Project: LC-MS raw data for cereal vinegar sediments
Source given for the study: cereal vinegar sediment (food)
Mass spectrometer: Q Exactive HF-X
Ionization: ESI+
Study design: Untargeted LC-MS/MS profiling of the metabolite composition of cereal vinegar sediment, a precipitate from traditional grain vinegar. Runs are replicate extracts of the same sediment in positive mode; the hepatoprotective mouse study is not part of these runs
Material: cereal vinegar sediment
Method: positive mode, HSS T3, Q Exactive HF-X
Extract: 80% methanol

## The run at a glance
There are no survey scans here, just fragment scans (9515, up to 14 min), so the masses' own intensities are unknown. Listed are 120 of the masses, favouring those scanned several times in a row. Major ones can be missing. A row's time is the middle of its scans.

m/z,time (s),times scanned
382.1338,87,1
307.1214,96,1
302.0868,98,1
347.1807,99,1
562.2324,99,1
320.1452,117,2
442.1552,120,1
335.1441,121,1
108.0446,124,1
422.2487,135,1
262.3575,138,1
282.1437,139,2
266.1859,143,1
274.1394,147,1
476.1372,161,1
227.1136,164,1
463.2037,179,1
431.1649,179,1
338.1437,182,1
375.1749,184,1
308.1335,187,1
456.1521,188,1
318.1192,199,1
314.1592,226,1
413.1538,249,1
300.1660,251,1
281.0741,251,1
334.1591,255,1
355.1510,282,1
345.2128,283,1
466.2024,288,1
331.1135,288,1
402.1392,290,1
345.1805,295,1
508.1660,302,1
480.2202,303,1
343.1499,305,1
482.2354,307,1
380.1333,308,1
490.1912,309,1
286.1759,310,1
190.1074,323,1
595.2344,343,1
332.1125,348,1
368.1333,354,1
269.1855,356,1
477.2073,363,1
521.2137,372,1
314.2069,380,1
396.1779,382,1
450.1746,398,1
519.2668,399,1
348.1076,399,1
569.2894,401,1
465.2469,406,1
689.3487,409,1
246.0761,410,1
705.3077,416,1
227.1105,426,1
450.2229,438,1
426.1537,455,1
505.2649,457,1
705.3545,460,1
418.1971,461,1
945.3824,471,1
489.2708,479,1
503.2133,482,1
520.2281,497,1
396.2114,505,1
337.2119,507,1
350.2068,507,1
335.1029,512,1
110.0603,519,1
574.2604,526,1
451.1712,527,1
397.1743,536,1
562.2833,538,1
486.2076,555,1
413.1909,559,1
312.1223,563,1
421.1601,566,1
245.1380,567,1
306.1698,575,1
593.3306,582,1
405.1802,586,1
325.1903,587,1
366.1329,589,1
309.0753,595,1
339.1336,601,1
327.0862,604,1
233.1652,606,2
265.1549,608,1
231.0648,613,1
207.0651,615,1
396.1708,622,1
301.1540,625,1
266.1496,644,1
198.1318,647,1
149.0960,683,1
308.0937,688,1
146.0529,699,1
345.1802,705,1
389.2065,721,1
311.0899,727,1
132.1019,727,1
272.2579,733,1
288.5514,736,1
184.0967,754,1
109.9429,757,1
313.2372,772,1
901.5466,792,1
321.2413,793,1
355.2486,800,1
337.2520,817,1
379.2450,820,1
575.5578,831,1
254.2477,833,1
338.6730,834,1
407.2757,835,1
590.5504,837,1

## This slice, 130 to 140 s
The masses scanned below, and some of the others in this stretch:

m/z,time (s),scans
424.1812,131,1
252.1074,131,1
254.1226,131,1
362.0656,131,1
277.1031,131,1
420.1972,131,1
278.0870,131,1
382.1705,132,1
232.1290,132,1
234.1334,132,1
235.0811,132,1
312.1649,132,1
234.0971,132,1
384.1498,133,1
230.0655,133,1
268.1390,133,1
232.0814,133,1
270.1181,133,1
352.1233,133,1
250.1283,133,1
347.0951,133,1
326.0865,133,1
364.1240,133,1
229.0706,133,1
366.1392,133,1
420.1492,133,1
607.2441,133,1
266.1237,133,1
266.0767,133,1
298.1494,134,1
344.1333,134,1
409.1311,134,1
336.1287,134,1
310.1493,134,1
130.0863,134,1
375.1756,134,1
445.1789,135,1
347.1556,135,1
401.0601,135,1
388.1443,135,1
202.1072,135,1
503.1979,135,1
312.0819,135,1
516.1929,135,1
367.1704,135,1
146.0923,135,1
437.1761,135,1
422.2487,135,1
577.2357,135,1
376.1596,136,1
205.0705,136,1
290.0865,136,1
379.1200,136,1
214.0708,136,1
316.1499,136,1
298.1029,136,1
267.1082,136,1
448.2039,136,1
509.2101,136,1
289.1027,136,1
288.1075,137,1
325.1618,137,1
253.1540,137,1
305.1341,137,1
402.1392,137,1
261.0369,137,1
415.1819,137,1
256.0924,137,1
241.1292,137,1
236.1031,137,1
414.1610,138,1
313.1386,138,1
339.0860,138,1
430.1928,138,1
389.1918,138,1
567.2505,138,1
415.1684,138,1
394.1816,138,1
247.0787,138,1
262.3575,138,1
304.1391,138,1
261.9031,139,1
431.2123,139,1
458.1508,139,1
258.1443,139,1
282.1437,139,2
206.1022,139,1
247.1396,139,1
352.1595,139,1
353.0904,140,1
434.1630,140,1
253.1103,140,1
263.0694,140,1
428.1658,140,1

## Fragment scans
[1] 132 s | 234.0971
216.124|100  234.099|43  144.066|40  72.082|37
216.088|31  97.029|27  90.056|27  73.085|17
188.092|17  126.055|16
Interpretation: Ion formula C9H16NO6+; adduct and structure open.
Fragment ions:
  234.099 precursor
  216.088 C9H14NO5+
  188.092 C8H14NO4+
  144.066 C6H10NO3+
  126.055 C6H8NO2+
  97.029 C5H5O2+
  90.056 C3H8NO2+
  72.082 C4H10N+

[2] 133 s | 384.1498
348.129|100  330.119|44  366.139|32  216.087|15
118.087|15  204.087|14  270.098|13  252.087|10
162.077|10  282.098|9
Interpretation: Ion C14H26NO11+, likely [M+H]+ of C14H25NO11; structure open.
Fragment ions:
  348.129 C14H22NO9+
  330.119 C14H20NO8+
  282.098 C13H16NO6+
  270.098 C12H16NO6+
  216.087 C9H14NO5+
  204.087 C8H14NO5+
  162.077 C6H12NO4+
  118.087 C5H12NO2+

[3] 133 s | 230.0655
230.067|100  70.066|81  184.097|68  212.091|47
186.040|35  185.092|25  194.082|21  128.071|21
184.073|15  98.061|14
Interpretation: Fragments with one fitting formula: 128.071 C6H10NO2+, 98.061 C5H8NO+, 70.066 C4H8N+. Possible markers: 70.066 (proline immonium).

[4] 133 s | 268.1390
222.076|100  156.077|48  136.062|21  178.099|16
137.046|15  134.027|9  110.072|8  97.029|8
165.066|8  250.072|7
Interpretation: Tentative composition C10H22NO7+. This ion alone may not settle the call.

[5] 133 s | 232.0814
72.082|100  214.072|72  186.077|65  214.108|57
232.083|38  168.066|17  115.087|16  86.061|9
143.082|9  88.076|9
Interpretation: Ion formula C9H14NO6+; adduct and structure open.
Fragment ions:
  232.083 precursor
  214.072 C9H12NO5+
  186.077 C8H12NO4+
  168.066 C8H10NO3+
  88.076 C4H10NO+
  86.061 C4H8NO+
  72.082 C4H10N+

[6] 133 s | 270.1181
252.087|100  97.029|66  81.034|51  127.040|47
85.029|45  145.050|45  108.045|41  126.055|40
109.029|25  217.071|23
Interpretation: Ion formula C9H20NO8+; adduct and structure open. This ion alone may not settle the call.
Fragment ions:
  217.071 C9H13O6+
  145.050 C6H9O4+
  127.040 C6H7O3+
  126.055 C6H8NO2+
  109.029 C6H5O2+
  108.045 C6H6NO+
  97.029 C5H5O2+
  85.029 C4H5O2+
  81.034 C5H5O+

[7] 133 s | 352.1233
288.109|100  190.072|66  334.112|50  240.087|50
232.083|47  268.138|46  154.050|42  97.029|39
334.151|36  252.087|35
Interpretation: Mass differences fit CH2O2 + H2O to 288.109, C6H10O5 to 190.072. Fragments with one fitting formula: 154.050 C7H8NO3+, 97.029 C5H5O2+.

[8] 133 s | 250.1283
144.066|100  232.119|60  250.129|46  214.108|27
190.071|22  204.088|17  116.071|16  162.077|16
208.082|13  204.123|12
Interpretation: Ion C10H20NO6+, likely [M+H]+ of C10H19NO6; structure open.
Fragment ions:
  250.129 precursor
  232.119 C10H18NO5+
  214.108 C10H16NO4+
  208.082 C7H14NO6+
  204.123 C9H18NO4+
  204.088 C8H14NO5+
  190.071 C7H12NO5+
  162.077 C6H12NO4+
  144.066 C6H10NO3+
  116.071 C5H10NO2+

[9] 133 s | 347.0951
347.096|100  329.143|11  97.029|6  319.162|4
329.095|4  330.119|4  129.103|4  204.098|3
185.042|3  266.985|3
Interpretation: Fragments with one fitting formula: 129.103 C6H13N2O+, 97.029 C5H5O2+.

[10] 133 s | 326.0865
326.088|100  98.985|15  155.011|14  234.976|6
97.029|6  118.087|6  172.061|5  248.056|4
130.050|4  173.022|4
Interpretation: Fragments with one fitting formula: 130.050 C5H8NO3+, 118.087 C5H12NO2+, 97.029 C5H5O2+.

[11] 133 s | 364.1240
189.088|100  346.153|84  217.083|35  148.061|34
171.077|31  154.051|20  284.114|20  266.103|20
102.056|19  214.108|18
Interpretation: Fragments with one fitting formula: 171.077 C7H11N2O3+, 154.051 C7H8NO3+, 148.061 C5H10NO4+, 102.056 C4H8NO2+.

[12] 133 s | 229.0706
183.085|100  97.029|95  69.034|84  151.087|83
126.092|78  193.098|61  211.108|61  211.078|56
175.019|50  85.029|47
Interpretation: Mass differences fit C5H8O4 to 97.029. Fragments with one fitting formula: 97.029 C5H5O2+, 85.029 C4H5O2+, 69.034 C4H5O+.

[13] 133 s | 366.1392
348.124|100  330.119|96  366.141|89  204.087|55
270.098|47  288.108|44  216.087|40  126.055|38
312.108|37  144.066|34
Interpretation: Ion formula C14H24NO10+; adduct and structure open.
Fragment ions:
  366.141 precursor
  330.119 C14H20NO8+
  312.108 C14H18NO7+
  288.108 C12H18NO7+
  270.098 C12H16NO6+
  216.087 C9H14NO5+
  204.087 C8H14NO5+
  144.066 C6H10NO3+
  126.055 C6H8NO2+

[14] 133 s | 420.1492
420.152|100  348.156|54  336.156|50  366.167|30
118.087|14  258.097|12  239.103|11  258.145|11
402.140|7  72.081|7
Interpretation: Tentative composition C17H26NO11+. This ion alone may not settle the call. Some main peaks are unassigned, so the spectrum may be mixed.

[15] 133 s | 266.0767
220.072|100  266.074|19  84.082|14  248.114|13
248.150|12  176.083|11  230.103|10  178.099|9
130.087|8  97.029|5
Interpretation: Formula only (level 4): ion C11H12N3O5+; adduct uncertain.
Fragment ions:
  220.072 C10H10N3O3+
  178.099 C9H12N3O+
  176.083 C9H10N3O+
  97.029 C5H5O2+

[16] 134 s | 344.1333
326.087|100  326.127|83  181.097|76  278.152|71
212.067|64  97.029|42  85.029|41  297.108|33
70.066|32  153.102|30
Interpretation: Fragments with one fitting formula: 97.029 C5H5O2+, 85.029 C4H5O2+, 70.066 C4H8N+. Possible markers: 70.066 (proline immonium).

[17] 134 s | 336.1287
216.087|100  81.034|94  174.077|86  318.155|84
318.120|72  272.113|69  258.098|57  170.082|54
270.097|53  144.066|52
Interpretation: Ion formula C13H22NO9+; adduct and structure open.
Fragment ions:
  318.120 C13H20NO8+
  270.097 C12H16NO6+
  258.098 C11H16NO6+
  216.087 C9H14NO5+
  174.077 C7H12NO4+
  170.082 C8H12NO3+
  144.066 C6H10NO3+
  81.034 C5H5O+

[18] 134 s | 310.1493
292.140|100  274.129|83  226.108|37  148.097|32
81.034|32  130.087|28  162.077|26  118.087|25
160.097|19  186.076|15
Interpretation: Ion C12H24NO8+, likely [M+H]+ of C12H23NO8; structure open.
Fragment ions:
  292.140 C12H22NO7+
  226.108 C11H16NO4+
  162.077 C6H12NO4+
  160.097 C7H14NO3+
  148.097 C6H14NO3+
  130.087 C6H12NO2+
  118.087 C5H12NO2+
  81.034 C5H5O+

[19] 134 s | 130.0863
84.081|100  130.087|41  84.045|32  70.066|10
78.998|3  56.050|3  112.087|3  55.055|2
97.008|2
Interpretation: Ion formula C6H12NO2+; adduct and structure open. May be an in-source fragment.
Fragment ions:
  130.087 precursor
  84.081 C5H10N+
  84.045 C4H6NO+
  70.066 C4H8N+

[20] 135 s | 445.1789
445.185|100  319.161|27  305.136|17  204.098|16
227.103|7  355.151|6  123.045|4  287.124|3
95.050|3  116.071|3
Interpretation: Fragments with one fitting formula: 123.045 C7H7O2+, 116.071 C5H10NO2+, 95.050 C6H7O+.

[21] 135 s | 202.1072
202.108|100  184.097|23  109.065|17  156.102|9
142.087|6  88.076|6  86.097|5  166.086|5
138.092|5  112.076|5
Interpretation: Ion formula C9H16NO4+; adduct and structure open.
Fragment ions:
  202.108 precursor
  184.097 C9H14NO3+
  166.086 C9H12NO2+
  156.102 C8H14NO2+
  142.087 C7H12NO2+
  138.092 C8H12NO+
  112.076 C6H10NO+
  109.065 C7H9O+
  88.076 C4H10NO+
  86.097 C5H12N+

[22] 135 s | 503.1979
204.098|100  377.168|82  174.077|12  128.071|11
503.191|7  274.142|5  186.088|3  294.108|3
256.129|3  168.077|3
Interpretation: Tentative formulas, best first: C20H31N4O11+ 0.60. If C20H31N4O11+: fragments: 377.168 C14H25N4O8+, 274.142 C11H20N3O5+, 204.098 C7H14N3O4+, 174.077 C7H12NO4+, 128.071 C6H10NO2+.

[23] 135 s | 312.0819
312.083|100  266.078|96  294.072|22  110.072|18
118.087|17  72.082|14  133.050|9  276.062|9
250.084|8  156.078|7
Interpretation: Ion C12H14N3O7+; neutral C12H13N3O7, RDBE 8; structure open.
Fragment ions:
  312.083 precursor
  276.062 C12H10N3O5+
  266.078 C11H12N3O5+
  250.084 C11H12N3O4+
  156.078 C6H10N3O2+
  133.050 C5H9O4+
  110.072 C5H8N3+
  72.082 C4H10N+

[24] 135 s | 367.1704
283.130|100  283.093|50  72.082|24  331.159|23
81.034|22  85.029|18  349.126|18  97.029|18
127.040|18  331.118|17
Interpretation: Ion C14H27N2O9+, likely [M+H]+ of C14H26N2O9; structure open.
Fragment ions:
  283.130 C13H19N2O5+
  283.093 C12H15N2O6+
  127.040 C6H7O3+
  97.029 C5H5O2+
  85.029 C4H5O2+
  81.034 C5H5O+
  72.082 C4H10N+

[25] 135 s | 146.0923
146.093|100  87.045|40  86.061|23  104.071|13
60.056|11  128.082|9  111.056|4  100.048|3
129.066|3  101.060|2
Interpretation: [M+H]+ of 4-guanidinobutanoic acid (C5H11N3O2); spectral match. N=C(N)NCCCC(=O)O.
Fragment ions:
  146.093 precursor
  129.066 C5H9N2O2+
  128.082 C5H10N3O+
  111.056 C5H7N2O+
  104.071 C4H10NO2+
  87.045 C4H7O2+
  86.061 C4H8NO+

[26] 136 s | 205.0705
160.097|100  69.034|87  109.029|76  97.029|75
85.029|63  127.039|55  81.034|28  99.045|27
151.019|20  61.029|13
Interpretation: Ion formula C8H13O6+; adduct and structure open.
Fragment ions:
  127.039 C6H7O3+
  109.029 C6H5O2+
  99.045 C5H7O2+
  97.029 C5H5O2+
  85.029 C4H5O2+
  81.034 C5H5O+
  69.034 C4H5O+
  61.029 C2H5O2+

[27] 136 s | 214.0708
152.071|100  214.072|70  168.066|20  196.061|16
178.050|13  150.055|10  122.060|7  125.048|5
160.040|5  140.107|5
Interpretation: Ion formula C9H12NO5+; adduct and structure open.
Fragment ions:
  214.072 precursor
  196.061 C9H10NO4+
  178.050 C9H8NO3+
  168.066 C8H10NO3+
  160.040 C9H6NO2+
  152.071 C8H10NO2+
  150.055 C8H8NO2+
  122.060 C7H8NO+

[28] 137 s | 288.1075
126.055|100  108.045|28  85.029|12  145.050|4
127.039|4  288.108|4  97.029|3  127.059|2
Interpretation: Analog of 2-methyl-3-[(2S,3R,4S,5S,6R)-3,4,5-trihydroxy-6-(hydroxymethyl)oxan-2-yl]oxypyran-4-one (Cc1occc(=O)c1OC1OC(CO)C(O)C(O)C1O); mass difference -0.9840, +HN -O. That gives C12H17NO7 ([M+H]+). Most simply O replaced by NH (such as acid to amide), position undetermined. The link is tentative.
Fragment ions:
  288.108 precursor
  145.050 C6H9O4+
  127.039 C6H7O3+
  126.055 C6H8NO2+
  108.045 C6H6NO+
  97.029 C5H5O2+
  85.029 C4H5O2+

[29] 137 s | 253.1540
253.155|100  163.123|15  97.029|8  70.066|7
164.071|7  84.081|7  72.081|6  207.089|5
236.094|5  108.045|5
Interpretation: Fragments with one fitting formula: 163.123 C10H15N2+, 108.045 C6H6NO+, 97.029 C5H5O2+, 84.081 C5H10N+, 72.081 C4H10N+, 70.066 C4H8N+. Possible markers: 84.081 (lysine or pipecolate immonium), 70.066 (proline immonium). Tentative formulas, best first: C13H21N2O3+ 0.27.

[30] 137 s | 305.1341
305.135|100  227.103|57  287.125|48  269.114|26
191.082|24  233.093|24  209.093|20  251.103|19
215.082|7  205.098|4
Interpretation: Ion formula C12H21N2O7+; adduct and structure open.
Fragment ions:
  305.135 precursor
  287.125 C12H19N2O6+
  269.114 C12H17N2O5+
  251.103 C12H15N2O4+
  233.093 C12H13N2O3+
  227.103 C10H15N2O4+
  215.082 C12H11N2O2+
  209.093 C10H13N2O3+
  205.098 C11H13N2O2+
  191.082 C10H11N2O2+

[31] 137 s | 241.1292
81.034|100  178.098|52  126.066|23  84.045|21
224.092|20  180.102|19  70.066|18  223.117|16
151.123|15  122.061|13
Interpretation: Tentative formulas, best first: C10H17N4O3+ 0.87. The first would be C10H16N4O3 as [M+H]+. If C10H17N4O3+: fragments: 178.098 C9H12N3O+, 151.123 C9H15N2+, 126.066 C5H8N3O+, 122.061 C7H8NO+, 84.045 C4H6NO+, 81.034 C5H5O+, 70.066 C4H8N+.

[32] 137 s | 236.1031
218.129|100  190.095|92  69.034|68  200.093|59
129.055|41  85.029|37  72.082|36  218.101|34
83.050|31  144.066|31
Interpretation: Fragments with one fitting formula: 144.066 C6H10NO3+, 129.055 C6H9O3+, 85.029 C4H5O2+, 83.050 C5H7O+, 72.082 C4H10N+, 69.034 C4H5O+.

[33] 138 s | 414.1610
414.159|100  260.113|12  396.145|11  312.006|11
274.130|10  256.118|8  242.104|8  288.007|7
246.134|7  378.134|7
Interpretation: Unassigned.

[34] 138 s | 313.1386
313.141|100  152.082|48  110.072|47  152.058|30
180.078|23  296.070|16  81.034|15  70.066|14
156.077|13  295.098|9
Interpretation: Tentative composition C14H21N2O6+. May be an in-source fragment.

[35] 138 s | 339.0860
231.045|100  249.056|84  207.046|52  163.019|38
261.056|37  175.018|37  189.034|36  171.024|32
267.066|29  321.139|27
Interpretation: Formula C19H14O6 ([M+H]+), rings plus double bonds: 13. No structure assigned.
Fragment ions:
  267.066 C16H11O4+
  261.056 C17H9O3+
  249.056 C16H9O3+

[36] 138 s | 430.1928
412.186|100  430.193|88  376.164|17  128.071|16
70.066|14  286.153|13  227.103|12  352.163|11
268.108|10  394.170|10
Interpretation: Tentative composition C17H28N5O8+.
Fragment ions:
  430.193 precursor
  412.186 C17H26N5O7+
  376.164 C17H22N5O5+
  352.163 C15H22N5O5+
  286.153 C11H20N5O4+
  268.108 C15H14N3O2+
  227.103 C10H15N2O4+
  128.071 C6H10NO2+
  70.066 C4H8N+

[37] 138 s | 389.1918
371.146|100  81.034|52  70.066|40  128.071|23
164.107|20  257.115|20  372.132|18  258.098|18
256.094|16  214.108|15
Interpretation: Fragments with one fitting formula: 164.107 C10H14NO+, 128.071 C6H10NO2+, 81.034 C5H5O+, 70.066 C4H8N+. Possible markers: 70.066 (proline immonium).

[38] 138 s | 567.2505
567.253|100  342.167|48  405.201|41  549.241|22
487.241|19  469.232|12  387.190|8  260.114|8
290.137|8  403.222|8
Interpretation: Mass differences fit C6H10O5 to 405.201, C6H12O6 to 387.190.

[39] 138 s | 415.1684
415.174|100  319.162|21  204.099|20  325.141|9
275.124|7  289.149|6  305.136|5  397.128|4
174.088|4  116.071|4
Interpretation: Fragments with one fitting formula: 116.071 C5H10NO2+.

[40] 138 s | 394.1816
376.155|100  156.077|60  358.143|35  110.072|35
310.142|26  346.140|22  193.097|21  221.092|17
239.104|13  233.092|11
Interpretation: Fragments with one fitting formula: 156.077 C6H10N3O2+, 110.072 C5H8N3+. Possible markers: 110.072 (histidine immonium).

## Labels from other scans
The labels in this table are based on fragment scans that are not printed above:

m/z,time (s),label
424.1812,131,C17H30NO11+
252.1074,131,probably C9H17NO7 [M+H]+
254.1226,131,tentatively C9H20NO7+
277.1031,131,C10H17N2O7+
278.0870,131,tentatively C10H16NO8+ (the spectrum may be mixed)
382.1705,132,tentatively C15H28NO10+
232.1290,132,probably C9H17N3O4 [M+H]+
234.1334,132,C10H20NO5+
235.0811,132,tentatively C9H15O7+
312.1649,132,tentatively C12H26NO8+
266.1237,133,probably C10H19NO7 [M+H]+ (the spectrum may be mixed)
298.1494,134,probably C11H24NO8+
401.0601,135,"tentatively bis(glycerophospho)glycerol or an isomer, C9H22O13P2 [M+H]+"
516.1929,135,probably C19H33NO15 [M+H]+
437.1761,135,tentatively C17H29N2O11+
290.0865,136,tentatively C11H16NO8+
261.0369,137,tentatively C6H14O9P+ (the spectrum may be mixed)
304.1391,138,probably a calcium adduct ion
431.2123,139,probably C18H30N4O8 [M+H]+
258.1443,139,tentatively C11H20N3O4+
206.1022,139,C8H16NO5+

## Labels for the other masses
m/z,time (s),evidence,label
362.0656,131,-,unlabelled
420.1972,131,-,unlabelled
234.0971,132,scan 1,C9H16NO6+
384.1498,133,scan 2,probably C14H25NO11 [M+H]+
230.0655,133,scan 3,unlabelled
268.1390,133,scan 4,tentatively C10H22NO7+
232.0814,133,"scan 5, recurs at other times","C9H14NO6+ (perhaps background, or a peak's tail)"
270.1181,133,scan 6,probably C9H20NO8+
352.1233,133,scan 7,unlabelled
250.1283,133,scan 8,probably C10H19NO6 [M+H]+
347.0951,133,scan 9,unlabelled
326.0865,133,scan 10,unlabelled
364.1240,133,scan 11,unlabelled
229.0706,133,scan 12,unlabelled
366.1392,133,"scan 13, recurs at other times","C14H24NO10+ (perhaps background, or a peak's tail)"
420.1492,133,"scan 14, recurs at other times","tentatively C17H26NO11+ (the spectrum may be mixed) (perhaps background, or a peak's tail)"
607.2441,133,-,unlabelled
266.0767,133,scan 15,C11H12N3O5+
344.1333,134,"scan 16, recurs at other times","unlabelled (perhaps background, or a peak's tail)"
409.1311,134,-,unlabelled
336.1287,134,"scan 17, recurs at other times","C13H22NO9+ (perhaps background, or a peak's tail)"
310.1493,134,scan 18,probably C12H23NO8 [M+H]+
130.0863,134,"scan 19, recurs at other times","C6H12NO2+ (perhaps background, or a peak's tail)"
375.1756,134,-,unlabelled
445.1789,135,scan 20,unlabelled
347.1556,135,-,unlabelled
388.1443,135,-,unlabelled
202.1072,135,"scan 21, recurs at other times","C9H16NO4+ (perhaps background, or a peak's tail)"
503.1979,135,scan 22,unlabelled
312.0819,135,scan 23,C12H14N3O7+
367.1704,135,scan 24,probably C14H26N2O9 [M+H]+
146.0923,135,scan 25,"putatively 4-guanidinobutanoic acid, C5H11N3O2 [M+H]+"
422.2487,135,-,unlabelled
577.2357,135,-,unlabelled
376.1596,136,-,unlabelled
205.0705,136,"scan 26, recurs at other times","C8H13O6+ (perhaps background, or a peak's tail)"
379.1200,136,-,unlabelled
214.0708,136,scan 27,C9H12NO5+
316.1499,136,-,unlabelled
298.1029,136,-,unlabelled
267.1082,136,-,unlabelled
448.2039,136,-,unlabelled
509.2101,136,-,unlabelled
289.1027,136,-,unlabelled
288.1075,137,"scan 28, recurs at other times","probably C12H17NO7 [M+H]+ (perhaps background, or a peak's tail)"
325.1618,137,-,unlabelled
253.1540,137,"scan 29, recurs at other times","unlabelled (perhaps background, or a peak's tail)"
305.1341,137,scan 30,C12H21N2O7+
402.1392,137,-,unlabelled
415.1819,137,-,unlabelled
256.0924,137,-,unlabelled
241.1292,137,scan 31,unlabelled
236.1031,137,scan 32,unlabelled
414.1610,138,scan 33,unlabelled
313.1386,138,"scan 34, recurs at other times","tentatively C14H21N2O6+ (perhaps background, or a peak's tail)"
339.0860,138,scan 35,probably C19H14O6 [M+H]+
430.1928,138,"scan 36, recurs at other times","tentatively C17H28N5O8+ (perhaps background, or a peak's tail)"
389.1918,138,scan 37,unlabelled
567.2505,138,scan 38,unlabelled
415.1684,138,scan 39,unlabelled
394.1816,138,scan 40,unlabelled
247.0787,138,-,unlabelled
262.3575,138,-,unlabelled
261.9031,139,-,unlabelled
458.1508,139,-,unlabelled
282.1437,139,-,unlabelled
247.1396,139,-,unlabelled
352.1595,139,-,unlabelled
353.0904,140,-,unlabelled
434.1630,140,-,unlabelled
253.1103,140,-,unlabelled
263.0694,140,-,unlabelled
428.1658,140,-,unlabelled